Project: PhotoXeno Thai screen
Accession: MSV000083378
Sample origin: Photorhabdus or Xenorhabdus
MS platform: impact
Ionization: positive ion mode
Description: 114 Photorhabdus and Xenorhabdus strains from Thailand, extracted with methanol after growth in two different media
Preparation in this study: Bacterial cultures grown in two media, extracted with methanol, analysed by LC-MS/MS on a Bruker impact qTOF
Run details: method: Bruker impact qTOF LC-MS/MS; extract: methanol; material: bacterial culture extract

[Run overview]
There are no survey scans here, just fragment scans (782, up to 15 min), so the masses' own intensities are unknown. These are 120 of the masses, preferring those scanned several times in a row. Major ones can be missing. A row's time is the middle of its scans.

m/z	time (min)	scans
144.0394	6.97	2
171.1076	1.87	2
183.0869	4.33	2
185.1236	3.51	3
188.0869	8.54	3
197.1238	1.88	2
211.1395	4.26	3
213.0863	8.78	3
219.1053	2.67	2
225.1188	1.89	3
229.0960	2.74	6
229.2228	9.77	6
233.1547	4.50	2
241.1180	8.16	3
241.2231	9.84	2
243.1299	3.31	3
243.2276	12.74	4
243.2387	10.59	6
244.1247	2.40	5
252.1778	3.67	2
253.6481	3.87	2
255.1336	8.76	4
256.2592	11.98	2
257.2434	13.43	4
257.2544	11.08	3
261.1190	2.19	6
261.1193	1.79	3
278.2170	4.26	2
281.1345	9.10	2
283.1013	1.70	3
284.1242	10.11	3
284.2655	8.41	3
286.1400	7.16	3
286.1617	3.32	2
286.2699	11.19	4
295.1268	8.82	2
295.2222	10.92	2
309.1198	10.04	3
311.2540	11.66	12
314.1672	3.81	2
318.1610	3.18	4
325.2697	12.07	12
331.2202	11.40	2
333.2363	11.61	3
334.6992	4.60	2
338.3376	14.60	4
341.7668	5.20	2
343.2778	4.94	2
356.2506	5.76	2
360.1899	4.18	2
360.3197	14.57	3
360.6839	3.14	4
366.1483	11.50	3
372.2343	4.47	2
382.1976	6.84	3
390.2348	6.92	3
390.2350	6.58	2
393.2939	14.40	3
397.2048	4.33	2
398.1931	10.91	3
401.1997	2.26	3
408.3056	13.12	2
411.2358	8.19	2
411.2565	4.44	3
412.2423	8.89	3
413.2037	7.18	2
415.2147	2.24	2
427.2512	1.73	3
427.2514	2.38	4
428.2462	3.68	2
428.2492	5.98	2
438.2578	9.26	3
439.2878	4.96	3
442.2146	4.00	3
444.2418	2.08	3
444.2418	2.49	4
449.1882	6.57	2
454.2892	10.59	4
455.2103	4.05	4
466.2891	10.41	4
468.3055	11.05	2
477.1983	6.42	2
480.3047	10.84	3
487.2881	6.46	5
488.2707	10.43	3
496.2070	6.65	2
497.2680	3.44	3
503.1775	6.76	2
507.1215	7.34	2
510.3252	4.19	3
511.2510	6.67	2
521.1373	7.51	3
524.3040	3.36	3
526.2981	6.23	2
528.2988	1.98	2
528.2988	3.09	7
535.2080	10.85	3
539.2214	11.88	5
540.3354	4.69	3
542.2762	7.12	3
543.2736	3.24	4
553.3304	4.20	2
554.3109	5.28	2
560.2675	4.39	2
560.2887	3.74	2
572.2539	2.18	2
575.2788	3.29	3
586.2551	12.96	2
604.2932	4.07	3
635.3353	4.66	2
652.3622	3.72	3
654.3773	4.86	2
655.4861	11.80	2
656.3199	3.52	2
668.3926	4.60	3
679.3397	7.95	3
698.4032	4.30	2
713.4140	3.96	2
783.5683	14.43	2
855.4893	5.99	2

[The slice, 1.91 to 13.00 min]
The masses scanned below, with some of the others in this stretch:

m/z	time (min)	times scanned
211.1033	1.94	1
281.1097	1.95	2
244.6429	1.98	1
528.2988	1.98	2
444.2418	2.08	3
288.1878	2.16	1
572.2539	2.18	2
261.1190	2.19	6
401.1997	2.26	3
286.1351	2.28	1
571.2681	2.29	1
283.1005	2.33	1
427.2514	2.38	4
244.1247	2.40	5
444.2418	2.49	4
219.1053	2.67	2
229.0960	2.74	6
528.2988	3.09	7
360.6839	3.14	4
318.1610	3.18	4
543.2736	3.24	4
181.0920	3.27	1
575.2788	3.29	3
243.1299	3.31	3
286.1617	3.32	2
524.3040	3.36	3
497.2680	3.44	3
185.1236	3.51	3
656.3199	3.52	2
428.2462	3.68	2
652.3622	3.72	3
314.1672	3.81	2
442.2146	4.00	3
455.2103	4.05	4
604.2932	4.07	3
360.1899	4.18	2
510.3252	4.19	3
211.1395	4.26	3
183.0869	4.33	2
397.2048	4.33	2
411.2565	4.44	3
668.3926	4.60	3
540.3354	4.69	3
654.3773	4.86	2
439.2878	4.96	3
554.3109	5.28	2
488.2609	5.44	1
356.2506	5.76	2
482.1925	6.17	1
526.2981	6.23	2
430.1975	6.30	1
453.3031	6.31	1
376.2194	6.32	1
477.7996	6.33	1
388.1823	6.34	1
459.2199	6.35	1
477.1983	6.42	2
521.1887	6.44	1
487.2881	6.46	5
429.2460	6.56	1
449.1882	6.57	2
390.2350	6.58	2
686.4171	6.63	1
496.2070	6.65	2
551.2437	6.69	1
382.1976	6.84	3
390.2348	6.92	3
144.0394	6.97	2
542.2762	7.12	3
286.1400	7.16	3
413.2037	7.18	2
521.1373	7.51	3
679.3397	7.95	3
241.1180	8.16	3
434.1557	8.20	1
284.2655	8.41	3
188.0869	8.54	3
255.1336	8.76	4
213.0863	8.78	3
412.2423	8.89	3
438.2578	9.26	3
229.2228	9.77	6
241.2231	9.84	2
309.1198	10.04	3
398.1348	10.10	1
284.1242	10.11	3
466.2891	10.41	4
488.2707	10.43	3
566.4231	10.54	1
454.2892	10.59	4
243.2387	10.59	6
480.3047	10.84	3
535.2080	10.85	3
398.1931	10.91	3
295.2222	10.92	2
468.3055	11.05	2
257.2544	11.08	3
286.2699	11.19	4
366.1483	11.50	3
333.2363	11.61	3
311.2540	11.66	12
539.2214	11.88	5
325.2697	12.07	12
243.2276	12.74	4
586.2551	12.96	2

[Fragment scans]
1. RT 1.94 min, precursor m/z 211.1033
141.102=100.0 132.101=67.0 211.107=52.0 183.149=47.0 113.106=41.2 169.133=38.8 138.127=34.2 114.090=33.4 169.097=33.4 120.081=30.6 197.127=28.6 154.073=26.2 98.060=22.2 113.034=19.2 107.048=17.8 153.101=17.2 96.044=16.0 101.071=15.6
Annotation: Likely formula C10H14N2O3 ([M+H]+, ion C10H15N2O3+). Estimated probability 0.72.
Peak assignments:
96.044: C5H6NO+ (C5H9NO2 lost)
98.060: C5H8NO+ (C5H7NO2 lost)
101.071: C4H9N2O+ (C6H6O2 lost)
107.048: C7H7O+ (C3H8N2O2 lost)
113.034: C4H5N2O2+ (C6H10O lost)
113.106: C6H13N2+ (C4H2O3 lost)
114.090: C6H12NO+ (C4H3NO2 lost)
141.102: C7H13N2O+ (C3H2O2 lost)
153.101: C8H13N2O+ (C2H2O2 lost)
169.097: C8H13N2O2+ (C2H2O lost)
211.107: precursor

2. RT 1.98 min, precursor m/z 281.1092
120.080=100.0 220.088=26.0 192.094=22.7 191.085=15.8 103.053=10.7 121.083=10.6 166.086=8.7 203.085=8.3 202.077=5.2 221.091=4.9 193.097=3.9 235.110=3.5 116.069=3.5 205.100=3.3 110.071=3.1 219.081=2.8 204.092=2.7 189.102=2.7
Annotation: Likely formula C13H16N2O5 ([M+H]+, ion C13H17N2O5+). This scan alone may not settle the call. Estimated probability 0.87.
Peak assignments:
103.053: C8H7+ (C5H10N2O5 lost)
166.086: C9H12NO2+ (C4H5NO3 lost)
Candidates for C13H16N2O5 [M+H]+, with the chance of each:
beta-aspartyl-phenylalanine, NC(CC(=O)NC(Cc1ccccc1)C(=O)O)C(=O)O, p=43%
Asp-Phe, NC(CC(=O)O)C(=O)NC(Cc1ccccc1)C(=O)O, p=5%
other, p=52%

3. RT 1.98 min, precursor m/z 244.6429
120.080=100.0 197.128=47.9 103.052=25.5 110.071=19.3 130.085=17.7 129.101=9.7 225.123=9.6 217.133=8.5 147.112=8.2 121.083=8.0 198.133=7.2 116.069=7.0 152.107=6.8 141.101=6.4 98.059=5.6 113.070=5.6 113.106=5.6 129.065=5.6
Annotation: No formula scored well. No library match.

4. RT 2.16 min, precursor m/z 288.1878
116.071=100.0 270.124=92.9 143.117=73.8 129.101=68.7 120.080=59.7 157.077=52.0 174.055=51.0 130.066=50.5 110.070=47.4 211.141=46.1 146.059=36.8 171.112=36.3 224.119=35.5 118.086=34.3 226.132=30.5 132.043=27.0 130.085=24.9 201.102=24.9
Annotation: Fragments with one fitting formula: 118.086 C5H12NO2+. No formula scored well. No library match.

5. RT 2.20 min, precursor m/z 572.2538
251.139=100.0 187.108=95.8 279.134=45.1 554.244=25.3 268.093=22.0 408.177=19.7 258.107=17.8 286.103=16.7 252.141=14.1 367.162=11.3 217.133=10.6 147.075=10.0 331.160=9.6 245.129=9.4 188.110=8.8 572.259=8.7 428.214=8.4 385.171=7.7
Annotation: Mass differences fit H2O to 554.244. Ranked ion formulas (unconfirmed): C33H38N3O4S+ 0.20; C29H38N3O9+ 0.09. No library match.

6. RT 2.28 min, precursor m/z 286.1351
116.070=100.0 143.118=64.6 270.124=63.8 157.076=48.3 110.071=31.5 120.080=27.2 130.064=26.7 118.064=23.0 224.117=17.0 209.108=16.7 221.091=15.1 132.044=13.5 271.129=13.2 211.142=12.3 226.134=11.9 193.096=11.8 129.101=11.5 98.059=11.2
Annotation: Fragments with one fitting formula: 116.070 C5H10NO2+. No formula scored well. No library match.

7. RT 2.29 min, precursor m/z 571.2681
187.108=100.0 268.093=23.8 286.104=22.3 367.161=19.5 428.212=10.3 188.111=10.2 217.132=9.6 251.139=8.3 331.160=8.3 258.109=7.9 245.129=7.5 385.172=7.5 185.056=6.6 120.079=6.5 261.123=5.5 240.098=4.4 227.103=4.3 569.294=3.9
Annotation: Likely formula C24H38N6O10 ([M+H]+, ion C24H39N6O10+). Estimated probability 0.78.
Peak assignments:
187.108: C8H15N2O3+
217.132: C13H17N2O+
240.098: C10H14N3O4+

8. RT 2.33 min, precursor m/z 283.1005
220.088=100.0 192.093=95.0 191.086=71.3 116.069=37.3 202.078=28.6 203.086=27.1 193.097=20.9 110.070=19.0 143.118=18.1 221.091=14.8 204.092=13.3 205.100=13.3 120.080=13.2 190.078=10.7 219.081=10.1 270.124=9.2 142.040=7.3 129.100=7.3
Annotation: The ion is C14H16N2NaO3+. This ion alone may not settle the call. Some main peaks are unassigned, so the spectrum may be mixed.

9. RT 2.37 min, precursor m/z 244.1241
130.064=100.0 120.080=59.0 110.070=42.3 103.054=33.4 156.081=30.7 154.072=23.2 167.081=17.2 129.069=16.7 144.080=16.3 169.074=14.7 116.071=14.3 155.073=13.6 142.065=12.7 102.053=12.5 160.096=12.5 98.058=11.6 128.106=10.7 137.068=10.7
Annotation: Fragments with one fitting formula: 116.071 C5H10NO2+, 102.053 C4H8NO2+. No formula scored well. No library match.

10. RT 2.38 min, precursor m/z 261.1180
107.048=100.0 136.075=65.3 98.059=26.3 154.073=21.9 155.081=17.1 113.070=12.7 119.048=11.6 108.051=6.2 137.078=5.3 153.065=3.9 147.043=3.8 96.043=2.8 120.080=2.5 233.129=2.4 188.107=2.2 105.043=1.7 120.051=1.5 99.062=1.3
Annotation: [M+H]+ of C14H16N2O3; probably cyclo(tyrosyl-prolyl), O=C1NC(Cc2ccc(O)cc2)C(=O)N2CCCC12 or a near isomer. Estimated probability 0.87.
Peak assignments:
98.059: C5H8NO+ (C9H9NO2 lost)
107.048: C7H7O+ (C7H10N2O2 lost)
113.070: C5H9N2O+ (C9H8O2 lost)
119.048: C8H7O+ (C6H10N2O2 lost)
136.075: C8H10NO+ (C6H7NO2 lost)
155.081: C7H11N2O2+ (C7H6O lost)

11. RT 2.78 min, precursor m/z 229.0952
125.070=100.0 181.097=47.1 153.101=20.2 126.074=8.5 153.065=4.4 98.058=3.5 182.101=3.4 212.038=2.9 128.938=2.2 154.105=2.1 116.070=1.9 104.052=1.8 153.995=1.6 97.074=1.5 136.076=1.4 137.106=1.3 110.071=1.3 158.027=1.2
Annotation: Ranked ion formulas (unconfirmed): C13H13N2O2+ 0.88. If C13H13N2O2+: assigned product ions: 153.065 C7H9N2O2+, 125.070 C6H9N2O+. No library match.

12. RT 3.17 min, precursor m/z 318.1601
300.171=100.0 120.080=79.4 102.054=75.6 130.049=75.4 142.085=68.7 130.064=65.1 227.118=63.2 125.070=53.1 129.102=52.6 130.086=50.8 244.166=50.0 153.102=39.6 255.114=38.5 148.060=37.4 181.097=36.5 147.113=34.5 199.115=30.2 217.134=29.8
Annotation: Ion formula probably C13H24N3O6+. Estimated probability 0.52.
Peak assignments:
102.054: C4H8NO2+
125.070: C6H9N2O+ (C7H15NO5 lost)
129.102: C6H13N2O+ (C7H11NO5 lost)
130.049: C5H8NO3+ (C8H16N2O3 lost)
130.064: C9H8N+
130.086: C6H12NO2+ (C7H12N2O4 lost)
142.085: C7H12NO2+ (C6H12N2O4 lost)
147.113: C6H15N2O2+ (C7H9NO4 lost)
148.060: C5H10NO4+ (C8H14N2O2 lost)
153.102: C8H13N2O+ (C5H11NO5 lost)
181.097: C9H13N2O2+ (C4H11NO4 lost)
244.166: C11H22N3O3+ (C2H2O3 lost)

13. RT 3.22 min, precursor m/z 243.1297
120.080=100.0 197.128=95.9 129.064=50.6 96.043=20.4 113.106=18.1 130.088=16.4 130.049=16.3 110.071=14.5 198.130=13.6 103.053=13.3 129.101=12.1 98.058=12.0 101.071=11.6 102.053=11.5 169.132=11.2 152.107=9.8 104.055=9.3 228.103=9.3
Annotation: Likely formula C11H18N2O4 ([M+H]+, ion C11H19N2O4+). This scan alone may not settle the call. Estimated probability 0.84.
Peak assignments:
96.043: C5H6NO+ (C6H13NO3 lost)
98.058: C5H8NO+ (C6H11NO3 lost)
101.071: C4H9N2O+ (C7H10O3 lost)
102.053: C4H8NO2+ (C7H11NO2 lost)
103.053: C8H7+
113.106: C6H13N2+ (C5H6O4 lost)
129.064: C5H9N2O2+ (C6H10O2 lost)
129.101: C6H13N2O+ (C5H6O3 lost)
130.049: C5H8NO3+ (C6H11NO lost)
152.107: C9H14NO+ (C2H5NO3 lost)
169.132: C9H17N2O+ (C2H2O3 lost)
197.128: C10H17N2O2+ (CH2O2 lost)

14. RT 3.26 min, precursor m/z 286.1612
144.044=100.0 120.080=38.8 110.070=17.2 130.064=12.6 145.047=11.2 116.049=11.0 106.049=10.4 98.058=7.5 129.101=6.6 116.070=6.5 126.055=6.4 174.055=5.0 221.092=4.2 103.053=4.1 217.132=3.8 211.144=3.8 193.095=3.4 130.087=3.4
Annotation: Fragments with one fitting formula: 116.070 C5H10NO2+, 106.049 C3H8NO3+. No formula scored well. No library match.

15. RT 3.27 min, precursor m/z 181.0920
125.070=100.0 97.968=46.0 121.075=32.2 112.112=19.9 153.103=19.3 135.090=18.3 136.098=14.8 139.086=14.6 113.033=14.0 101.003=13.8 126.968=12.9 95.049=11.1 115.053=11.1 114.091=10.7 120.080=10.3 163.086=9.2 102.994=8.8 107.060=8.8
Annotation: No formula scored well. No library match.

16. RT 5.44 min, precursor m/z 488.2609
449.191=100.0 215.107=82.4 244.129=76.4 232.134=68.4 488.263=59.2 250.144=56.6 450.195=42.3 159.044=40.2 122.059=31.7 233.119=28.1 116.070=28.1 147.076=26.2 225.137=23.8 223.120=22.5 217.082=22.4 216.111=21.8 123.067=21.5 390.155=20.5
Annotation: Fragments with one fitting formula: 116.070 C5H10NO2+. No formula scored well. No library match.

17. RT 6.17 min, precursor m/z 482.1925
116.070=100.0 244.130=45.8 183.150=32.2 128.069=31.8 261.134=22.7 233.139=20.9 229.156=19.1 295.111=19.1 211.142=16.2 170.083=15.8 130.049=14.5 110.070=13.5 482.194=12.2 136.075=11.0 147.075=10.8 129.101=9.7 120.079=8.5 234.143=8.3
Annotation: Fragments with one fitting formula: 116.070 C5H10NO2+. Ranked ion formulas (unconfirmed): C18H32N3O12+ 0.08. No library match.

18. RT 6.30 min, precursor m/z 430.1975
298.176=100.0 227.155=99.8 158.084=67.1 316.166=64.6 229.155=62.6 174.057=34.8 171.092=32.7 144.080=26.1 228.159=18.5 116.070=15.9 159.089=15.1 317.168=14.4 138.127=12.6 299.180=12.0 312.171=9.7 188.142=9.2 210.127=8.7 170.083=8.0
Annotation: Fragments with one fitting formula: 116.070 C5H10NO2+. Ranked ion formulas (unconfirmed): C20H33NO7P+ 0.14. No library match.

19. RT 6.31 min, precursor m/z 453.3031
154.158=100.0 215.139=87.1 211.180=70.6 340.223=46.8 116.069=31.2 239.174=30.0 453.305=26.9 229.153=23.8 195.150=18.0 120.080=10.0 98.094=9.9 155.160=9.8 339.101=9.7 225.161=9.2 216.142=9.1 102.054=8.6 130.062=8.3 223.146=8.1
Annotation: Likely formula C23H40N4O5 ([M+H]+, ion C23H41N4O5+). Estimated probability 0.72.
Peak assignments:
98.094: C6H12N+
102.054: C4H8NO2+
116.069: C5H10NO2+
154.158: C10H20N+
195.150: C11H19N2O+
211.180: C12H23N2O+
215.139: C10H19N2O3+
223.146: C17H19+
225.161: C17H21+
229.153: C11H21N2O3+
239.174: C13H23N2O2+
453.305: precursor

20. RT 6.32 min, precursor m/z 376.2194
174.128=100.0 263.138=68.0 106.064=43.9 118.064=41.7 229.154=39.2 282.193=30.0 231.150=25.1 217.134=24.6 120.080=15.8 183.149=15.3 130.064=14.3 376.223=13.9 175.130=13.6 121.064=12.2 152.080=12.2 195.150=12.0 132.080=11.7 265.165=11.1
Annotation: Ranked ion formulas (unconfirmed): C20H30N3O4+ 0.13. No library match.

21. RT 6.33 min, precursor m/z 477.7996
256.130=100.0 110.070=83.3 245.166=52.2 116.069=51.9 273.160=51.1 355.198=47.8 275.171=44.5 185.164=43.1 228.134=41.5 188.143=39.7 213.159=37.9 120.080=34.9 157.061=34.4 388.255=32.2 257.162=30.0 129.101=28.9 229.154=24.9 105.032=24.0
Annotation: Fragments with one fitting formula: 116.069 C5H10NO2+. No formula scored well. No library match.

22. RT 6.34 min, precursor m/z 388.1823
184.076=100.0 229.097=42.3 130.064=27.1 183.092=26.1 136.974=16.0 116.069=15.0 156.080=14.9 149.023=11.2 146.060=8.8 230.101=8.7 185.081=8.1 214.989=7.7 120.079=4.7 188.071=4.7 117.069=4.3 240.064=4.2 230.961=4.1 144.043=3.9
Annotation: Fragments with one fitting formula: 116.069 C5H10NO2+. Ranked ion formulas (unconfirmed): C20H26N3O5+ 0.45. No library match.

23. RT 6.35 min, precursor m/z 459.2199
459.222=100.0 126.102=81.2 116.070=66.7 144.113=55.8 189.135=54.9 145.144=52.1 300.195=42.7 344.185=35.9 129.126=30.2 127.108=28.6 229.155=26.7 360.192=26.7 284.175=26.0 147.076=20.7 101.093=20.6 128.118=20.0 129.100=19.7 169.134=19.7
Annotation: Fragments with one fitting formula: 145.144 C6H17N4+, 116.070 C5H10NO2+. No formula scored well. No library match.

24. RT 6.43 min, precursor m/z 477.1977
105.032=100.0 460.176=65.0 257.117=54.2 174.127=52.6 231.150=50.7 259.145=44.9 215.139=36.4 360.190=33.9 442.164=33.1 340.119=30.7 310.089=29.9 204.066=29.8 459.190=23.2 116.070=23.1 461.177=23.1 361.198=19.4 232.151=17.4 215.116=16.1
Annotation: Likely formula C27H28N2O6 ([M+H]+, ion C27H29N2O6+). This scan alone may not settle the call. Estimated probability 0.74.
Peak assignments:
105.032: C7H5O+
116.070: C5H10NO2+
174.127: C12H16N+
204.066: C11H10NO3+
215.116: C13H15N2O+
215.139: C10H19N2O3+
231.150: C14H19N2O+
257.117: C16H17O3+
442.164: C27H24NO5+ (H2O + NH3 lost)
459.190: C27H27N2O5+ (H2O lost)
460.176: C27H26NO6+ (NH3 lost)

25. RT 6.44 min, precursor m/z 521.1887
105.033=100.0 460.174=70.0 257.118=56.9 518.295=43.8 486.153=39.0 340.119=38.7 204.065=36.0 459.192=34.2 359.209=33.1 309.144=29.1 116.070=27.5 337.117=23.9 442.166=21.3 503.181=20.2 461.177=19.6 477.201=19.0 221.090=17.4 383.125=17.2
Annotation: Mass differences fit H2O to 503.181, H2O + NH3 to 486.153, CO2 to 477.201. Fragments with one fitting formula: 116.070 C5H10NO2+. Ranked ion formulas (unconfirmed): C28H29N2O8+ 0.18. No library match.

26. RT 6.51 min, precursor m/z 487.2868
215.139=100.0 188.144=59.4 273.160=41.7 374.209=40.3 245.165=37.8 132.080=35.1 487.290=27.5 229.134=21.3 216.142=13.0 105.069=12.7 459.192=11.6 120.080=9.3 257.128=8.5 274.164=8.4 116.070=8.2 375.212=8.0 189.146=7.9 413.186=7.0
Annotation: Likely formula C26H38N4O5 ([M+H]+, ion C26H39N4O5+). Estimated probability 0.76.
Peak assignments:
105.069: C8H9+
116.070: C5H10NO2+
132.080: C9H10N+
188.144: C13H18N+
215.139: C10H19N2O3+
229.134: C14H17N2O+
245.165: C15H21N2O+
257.128: C15H17N2O2+
273.160: C16H21N2O2+
487.290: precursor

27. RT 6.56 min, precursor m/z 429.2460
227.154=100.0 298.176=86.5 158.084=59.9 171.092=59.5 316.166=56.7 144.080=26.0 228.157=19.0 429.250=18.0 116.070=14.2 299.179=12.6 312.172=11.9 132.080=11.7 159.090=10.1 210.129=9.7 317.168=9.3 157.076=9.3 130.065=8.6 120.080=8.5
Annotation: Likely formula C23H32N4O4 ([M+H]+, ion C23H33N4O4+). Estimated probability 0.82.
Peak assignments:
116.070: C5H10NO2+
130.065: C9H8N+
132.080: C9H10N+
144.080: C10H10N+
157.076: C10H9N2+
171.092: C11H11N2+
210.129: C15H16N+
227.154: C15H19N2+
312.172: C18H22N3O2+ (C5H11NO2 lost)
429.250: precursor

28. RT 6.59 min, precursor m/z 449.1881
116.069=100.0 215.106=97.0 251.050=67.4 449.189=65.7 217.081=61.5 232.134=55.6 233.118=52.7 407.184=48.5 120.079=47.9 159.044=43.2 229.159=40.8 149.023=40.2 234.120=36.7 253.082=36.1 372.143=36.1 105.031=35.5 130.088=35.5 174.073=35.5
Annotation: Ion formula probably C22H29N2O8+. This scan alone may not settle the call. Estimated probability 0.68.
Peak assignments:
105.031: C2H5N2O3+
116.069: C5H10NO2+
149.023: C8H5O3+
159.044: C10H7O2+
174.073: C7H12NO4+
215.106: C14H15O2+
217.081: C8H13N2O5+
229.159: C16H21O+
232.134: C14H18NO2+
251.050: C7H11N2O8+ (C15H18 lost)
372.143: C20H22NO6+ (C2H7NO2 lost)
449.189: precursor
Candidates for C22H28N2O8 [M+H]+, with the chance of each:
CC(=O)NC1CC(=O)OC1C(O)C(=O)NC(CC(C)C)C1Cc2cccc(O)c2C(=O)O1, p=24%
other, p=76%

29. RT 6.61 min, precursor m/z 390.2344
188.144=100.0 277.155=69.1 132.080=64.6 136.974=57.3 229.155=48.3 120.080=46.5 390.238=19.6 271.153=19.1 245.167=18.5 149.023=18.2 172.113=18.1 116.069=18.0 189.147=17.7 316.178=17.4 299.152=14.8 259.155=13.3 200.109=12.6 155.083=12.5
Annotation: Ion formula probably C21H32N3O4+. This scan alone may not settle the call. Estimated probability 0.76.
Peak assignments:
116.069: C5H10NO2+
132.080: C9H10N+
149.023: C8H5O3+
172.113: C12H14N+
188.144: C13H18N+
390.238: precursor

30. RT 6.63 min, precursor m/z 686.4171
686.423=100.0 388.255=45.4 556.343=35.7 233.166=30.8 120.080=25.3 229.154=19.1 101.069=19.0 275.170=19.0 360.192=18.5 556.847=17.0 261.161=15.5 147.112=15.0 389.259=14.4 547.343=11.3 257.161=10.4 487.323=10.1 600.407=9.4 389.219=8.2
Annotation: Fragments with one fitting formula: 101.069 C4H9N2O+. No formula scored well. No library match.

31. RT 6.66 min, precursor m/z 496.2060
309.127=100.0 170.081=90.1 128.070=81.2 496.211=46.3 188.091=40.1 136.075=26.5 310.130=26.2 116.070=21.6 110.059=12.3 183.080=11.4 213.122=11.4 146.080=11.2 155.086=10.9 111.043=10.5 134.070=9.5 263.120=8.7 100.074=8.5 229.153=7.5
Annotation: Fragments with one fitting formula: 116.070 C5H10NO2+. No formula scored well. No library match.

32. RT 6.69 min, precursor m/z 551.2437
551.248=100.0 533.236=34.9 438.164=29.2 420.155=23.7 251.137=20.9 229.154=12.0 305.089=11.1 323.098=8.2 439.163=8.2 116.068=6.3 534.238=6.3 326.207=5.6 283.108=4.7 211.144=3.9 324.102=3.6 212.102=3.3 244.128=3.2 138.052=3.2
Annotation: Mass differences fit H2O to 533.236. Fragments with one fitting formula: 116.068 C5H10NO2+. No formula scored well. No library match.

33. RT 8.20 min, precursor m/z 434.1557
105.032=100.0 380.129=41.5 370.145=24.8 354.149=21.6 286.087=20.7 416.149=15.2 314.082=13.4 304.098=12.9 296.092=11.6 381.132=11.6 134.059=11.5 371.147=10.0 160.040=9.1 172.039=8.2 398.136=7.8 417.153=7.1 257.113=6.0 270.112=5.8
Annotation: Likely formula C25H23NO6 ([M+H]+, ion C25H24NO6+). Estimated probability 0.82.
Peak assignments:
105.032: C7H5O+
134.059: C8H8NO+
160.040: C9H6NO2+
172.039: C10H6NO2+
257.113: C16H17O3+ (C9H7NO3 lost)
270.112: C16H16NO3+ (C9H8O3 lost)
286.087: C19H12NO2+ (C6H12O4 lost)
296.092: C17H14NO4+ (C8H10O2 lost)
304.098: C19H14NO3+ (C6H10O3 lost)
314.082: C20H12NO3+ (C5H12O3 lost)
354.149: C24H20NO2+ (CH4O4 lost)
370.145: C24H20NO3+ (CH2O2 + H2O lost)
380.129: C25H18NO3+ (3 H2O lost)
398.136: C25H20NO4+ (2 H2O lost)
416.149: C25H22NO5+ (H2O lost)

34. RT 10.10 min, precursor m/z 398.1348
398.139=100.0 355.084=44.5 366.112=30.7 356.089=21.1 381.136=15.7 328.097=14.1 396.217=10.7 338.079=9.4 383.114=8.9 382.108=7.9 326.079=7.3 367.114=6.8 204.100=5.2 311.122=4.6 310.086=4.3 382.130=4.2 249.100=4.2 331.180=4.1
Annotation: Mass differences fit CH4O to 366.112. Ranked ion formulas (unconfirmed): C25H20NO4+ 0.38; C17H24N3O6S+ 0.11. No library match.

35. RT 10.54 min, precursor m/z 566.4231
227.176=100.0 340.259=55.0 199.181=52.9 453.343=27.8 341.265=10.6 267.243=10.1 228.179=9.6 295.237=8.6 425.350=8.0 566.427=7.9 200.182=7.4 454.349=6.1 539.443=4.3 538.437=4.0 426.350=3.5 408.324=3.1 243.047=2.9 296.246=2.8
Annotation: Likely formula C30H55N5O5 ([M+H]+, ion C30H56N5O5+). Estimated probability 0.98. Class: Carboxylic acids and derivatives.
Peak assignments:
199.181: C11H23N2O+
267.243: C16H31N2O+
295.237: C17H31N2O2+
340.259: C18H34N3O3+
566.427: precursor
Candidates for C30H55N5O5 [M+H]+, with the chance of each:
CC(C)CC1NC(=O)C(CC(C)C)NC(=O)C(CC(C)C)NC(=O)C(CC(C)C)NC(=O)C(CC(C)C)NC1=O, p=19%
Viscumamide, CCC(C)C1NC(=O)C(CC(C)C)NC(=O)C(C(C)CC)NC(=O)C(CC(C)C)NC(=O)C(CC(C)C)NC1=O, p=13%
Clavatustide C, CCC(C)C1NC(=O)C(CC(C)C)NC(=O)C(CC(C)C)NC(=O)C(CC(C)C)NC(=O)C(C(C)CC)NC1=O, p=7%
Cyclo-(L-Ile-Leu-Leu-Leu-Leu), CCC(C)C1NC(=O)C(CC(C)C)NC(=O)C(CC(C)C)NC(=O)C(CC(C)C)NC(=O)C(CC(C)C)NC1=O, p=7%
other, p=54%

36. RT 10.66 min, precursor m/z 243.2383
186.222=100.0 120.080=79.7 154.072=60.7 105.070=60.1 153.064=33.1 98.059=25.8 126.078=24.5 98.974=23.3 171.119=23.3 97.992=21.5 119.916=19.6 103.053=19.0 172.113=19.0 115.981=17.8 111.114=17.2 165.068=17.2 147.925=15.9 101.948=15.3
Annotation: Fragments with one fitting formula: 111.114 C8H15+. No formula scored well. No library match.

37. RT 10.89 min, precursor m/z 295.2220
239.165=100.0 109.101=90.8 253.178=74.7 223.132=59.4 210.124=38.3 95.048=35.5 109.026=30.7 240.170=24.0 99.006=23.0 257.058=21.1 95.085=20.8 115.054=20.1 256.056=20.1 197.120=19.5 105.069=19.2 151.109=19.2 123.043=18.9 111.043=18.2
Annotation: Ion formula probably C18H31O3+. Estimated probability 0.60.
Peak assignments:
95.048: C6H7O+
95.085: C7H11+
99.006: C4H3O3+ (C14H28 lost)
105.069: C8H9+ (C10H22O3 lost)
109.026: C6H5O2+ (C12H26O lost)
109.101: C8H13+ (C10H18O3 lost)
111.043: C6H7O2+ (C12H24O lost)
115.054: C9H7+
123.043: C7H7O2+ (C11H24O lost)
223.132: C13H19O3+ (C5H12 lost)
239.165: C14H23O3+ (C4H8 lost)
253.178: C15H25O3+ (C3H6 lost)
Candidates for C18H30O3 [M+H]+, with the chance of each:
CCCCCCCc1cc(O)c(CCCCCC)c(=O)o1, p=20%
Photopyrone D, CC(C)CCCCCCc1c(O)cc(CC(C)C)oc1=O, p=5%
3-heptyl-6-hexyl-4-hydroxypyran-2-one, CCCCCCCc1c(O)cc(CCCCCC)oc1=O, p=3%
other, p=72%

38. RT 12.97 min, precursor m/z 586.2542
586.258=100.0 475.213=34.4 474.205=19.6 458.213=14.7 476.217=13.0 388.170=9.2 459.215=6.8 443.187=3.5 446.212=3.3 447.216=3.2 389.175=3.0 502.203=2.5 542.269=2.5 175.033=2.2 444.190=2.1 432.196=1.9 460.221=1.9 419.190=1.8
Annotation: No formula scored well. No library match.

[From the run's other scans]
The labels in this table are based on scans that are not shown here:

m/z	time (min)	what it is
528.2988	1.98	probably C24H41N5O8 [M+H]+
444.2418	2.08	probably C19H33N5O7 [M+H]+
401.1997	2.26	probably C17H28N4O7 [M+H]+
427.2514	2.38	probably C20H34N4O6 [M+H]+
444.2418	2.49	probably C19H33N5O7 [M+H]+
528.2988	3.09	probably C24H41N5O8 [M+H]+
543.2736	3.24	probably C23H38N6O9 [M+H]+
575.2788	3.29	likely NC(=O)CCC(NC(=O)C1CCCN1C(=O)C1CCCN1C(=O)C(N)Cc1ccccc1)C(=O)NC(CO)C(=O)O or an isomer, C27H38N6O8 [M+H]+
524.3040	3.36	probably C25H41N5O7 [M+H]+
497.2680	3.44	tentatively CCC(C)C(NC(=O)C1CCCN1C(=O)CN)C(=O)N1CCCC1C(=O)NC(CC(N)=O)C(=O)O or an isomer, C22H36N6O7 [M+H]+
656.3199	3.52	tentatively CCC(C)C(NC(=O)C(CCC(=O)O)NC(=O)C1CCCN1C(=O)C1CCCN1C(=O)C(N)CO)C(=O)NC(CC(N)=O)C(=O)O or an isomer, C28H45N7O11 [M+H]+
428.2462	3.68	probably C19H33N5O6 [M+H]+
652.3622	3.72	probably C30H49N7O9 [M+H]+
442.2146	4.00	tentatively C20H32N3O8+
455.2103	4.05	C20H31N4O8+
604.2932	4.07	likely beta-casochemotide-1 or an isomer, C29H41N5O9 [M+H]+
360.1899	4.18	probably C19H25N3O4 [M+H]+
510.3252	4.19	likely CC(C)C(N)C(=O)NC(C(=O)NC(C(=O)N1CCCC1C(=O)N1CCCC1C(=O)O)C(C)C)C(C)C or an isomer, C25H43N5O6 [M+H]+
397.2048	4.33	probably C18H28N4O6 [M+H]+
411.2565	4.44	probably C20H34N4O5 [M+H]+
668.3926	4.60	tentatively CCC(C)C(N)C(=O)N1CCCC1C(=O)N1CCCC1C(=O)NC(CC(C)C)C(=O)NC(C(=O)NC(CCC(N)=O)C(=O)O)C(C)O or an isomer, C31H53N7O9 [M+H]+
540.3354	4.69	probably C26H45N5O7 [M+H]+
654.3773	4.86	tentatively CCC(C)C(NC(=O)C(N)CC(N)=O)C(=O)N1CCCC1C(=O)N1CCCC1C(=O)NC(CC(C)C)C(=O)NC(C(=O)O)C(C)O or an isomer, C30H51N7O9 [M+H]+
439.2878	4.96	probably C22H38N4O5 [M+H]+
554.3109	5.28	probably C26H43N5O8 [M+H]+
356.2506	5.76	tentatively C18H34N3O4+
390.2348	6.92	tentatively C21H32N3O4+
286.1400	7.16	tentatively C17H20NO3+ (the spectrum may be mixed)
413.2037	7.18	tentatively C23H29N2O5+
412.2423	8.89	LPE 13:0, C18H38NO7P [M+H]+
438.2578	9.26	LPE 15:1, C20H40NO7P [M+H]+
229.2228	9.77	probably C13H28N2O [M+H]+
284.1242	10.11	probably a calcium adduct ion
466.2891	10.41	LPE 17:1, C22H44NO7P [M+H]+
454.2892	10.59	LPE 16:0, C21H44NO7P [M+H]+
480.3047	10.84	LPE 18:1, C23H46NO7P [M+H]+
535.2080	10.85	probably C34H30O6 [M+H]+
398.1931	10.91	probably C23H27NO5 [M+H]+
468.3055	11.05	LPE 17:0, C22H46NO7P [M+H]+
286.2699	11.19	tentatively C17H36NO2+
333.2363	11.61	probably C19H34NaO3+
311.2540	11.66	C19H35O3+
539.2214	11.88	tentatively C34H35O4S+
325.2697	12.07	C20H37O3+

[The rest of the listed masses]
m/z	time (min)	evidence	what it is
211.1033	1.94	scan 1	probably C10H14N2O3 [M+H]+
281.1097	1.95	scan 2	probably C13H16N2O5 [M+H]+
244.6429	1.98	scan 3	unknown
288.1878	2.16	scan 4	unknown
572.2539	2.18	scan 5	unknown
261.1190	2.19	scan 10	likely cyclo(tyrosyl-prolyl) or an isomer, C14H16N2O3 [M+H]+
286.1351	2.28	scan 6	unknown
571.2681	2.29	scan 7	probably C24H38N6O10 [M+H]+
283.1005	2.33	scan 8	probably C14H16N2NaO3+ (the spectrum may be mixed)
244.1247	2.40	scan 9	unknown
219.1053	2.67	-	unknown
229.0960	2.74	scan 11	unknown
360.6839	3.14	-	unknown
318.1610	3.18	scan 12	tentatively C13H24N3O6+
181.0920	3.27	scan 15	unknown
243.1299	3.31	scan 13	probably C11H18N2O4 [M+H]+
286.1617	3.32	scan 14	unknown
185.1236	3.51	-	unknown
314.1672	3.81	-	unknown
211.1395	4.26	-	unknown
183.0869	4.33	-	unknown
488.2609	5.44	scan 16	unknown
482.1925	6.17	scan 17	unknown
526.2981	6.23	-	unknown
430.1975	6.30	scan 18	unknown
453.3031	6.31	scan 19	probably C23H40N4O5 [M+H]+
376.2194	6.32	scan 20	unknown
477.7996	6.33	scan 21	unknown
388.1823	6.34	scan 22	unknown
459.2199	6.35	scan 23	unknown
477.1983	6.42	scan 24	probably C27H28N2O6 [M+H]+
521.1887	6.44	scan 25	unknown
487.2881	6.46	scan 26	probably C26H38N4O5 [M+H]+
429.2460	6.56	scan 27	probably C23H32N4O4 [M+H]+
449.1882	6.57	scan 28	tentatively C22H29N2O8+
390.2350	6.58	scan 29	tentatively C21H32N3O4+
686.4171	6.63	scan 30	unknown
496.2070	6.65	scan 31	unknown
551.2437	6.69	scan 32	unknown
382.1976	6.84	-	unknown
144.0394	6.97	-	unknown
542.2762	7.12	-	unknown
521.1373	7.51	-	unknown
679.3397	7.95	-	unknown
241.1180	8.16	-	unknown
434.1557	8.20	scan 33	probably C25H23NO6 [M+H]+
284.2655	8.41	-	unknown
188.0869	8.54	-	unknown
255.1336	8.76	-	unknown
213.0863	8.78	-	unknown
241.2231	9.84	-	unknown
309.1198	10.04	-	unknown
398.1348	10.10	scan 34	unknown
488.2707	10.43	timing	probably [M+Na]+ of the molecule that gives 466.2891 (LPE 17:1)
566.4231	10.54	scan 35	probably C30H55N5O5 [M+H]+
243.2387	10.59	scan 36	unknown
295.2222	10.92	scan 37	tentatively C18H31O3+
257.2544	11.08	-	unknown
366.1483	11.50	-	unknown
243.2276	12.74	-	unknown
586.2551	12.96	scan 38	unknown

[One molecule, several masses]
- At 10.41 min, 2 masses probably come from one molecule, LPE 17:1 (C22H44NO7P): 466.2891 [M+H]+ and 488.2707 [M+Na]+.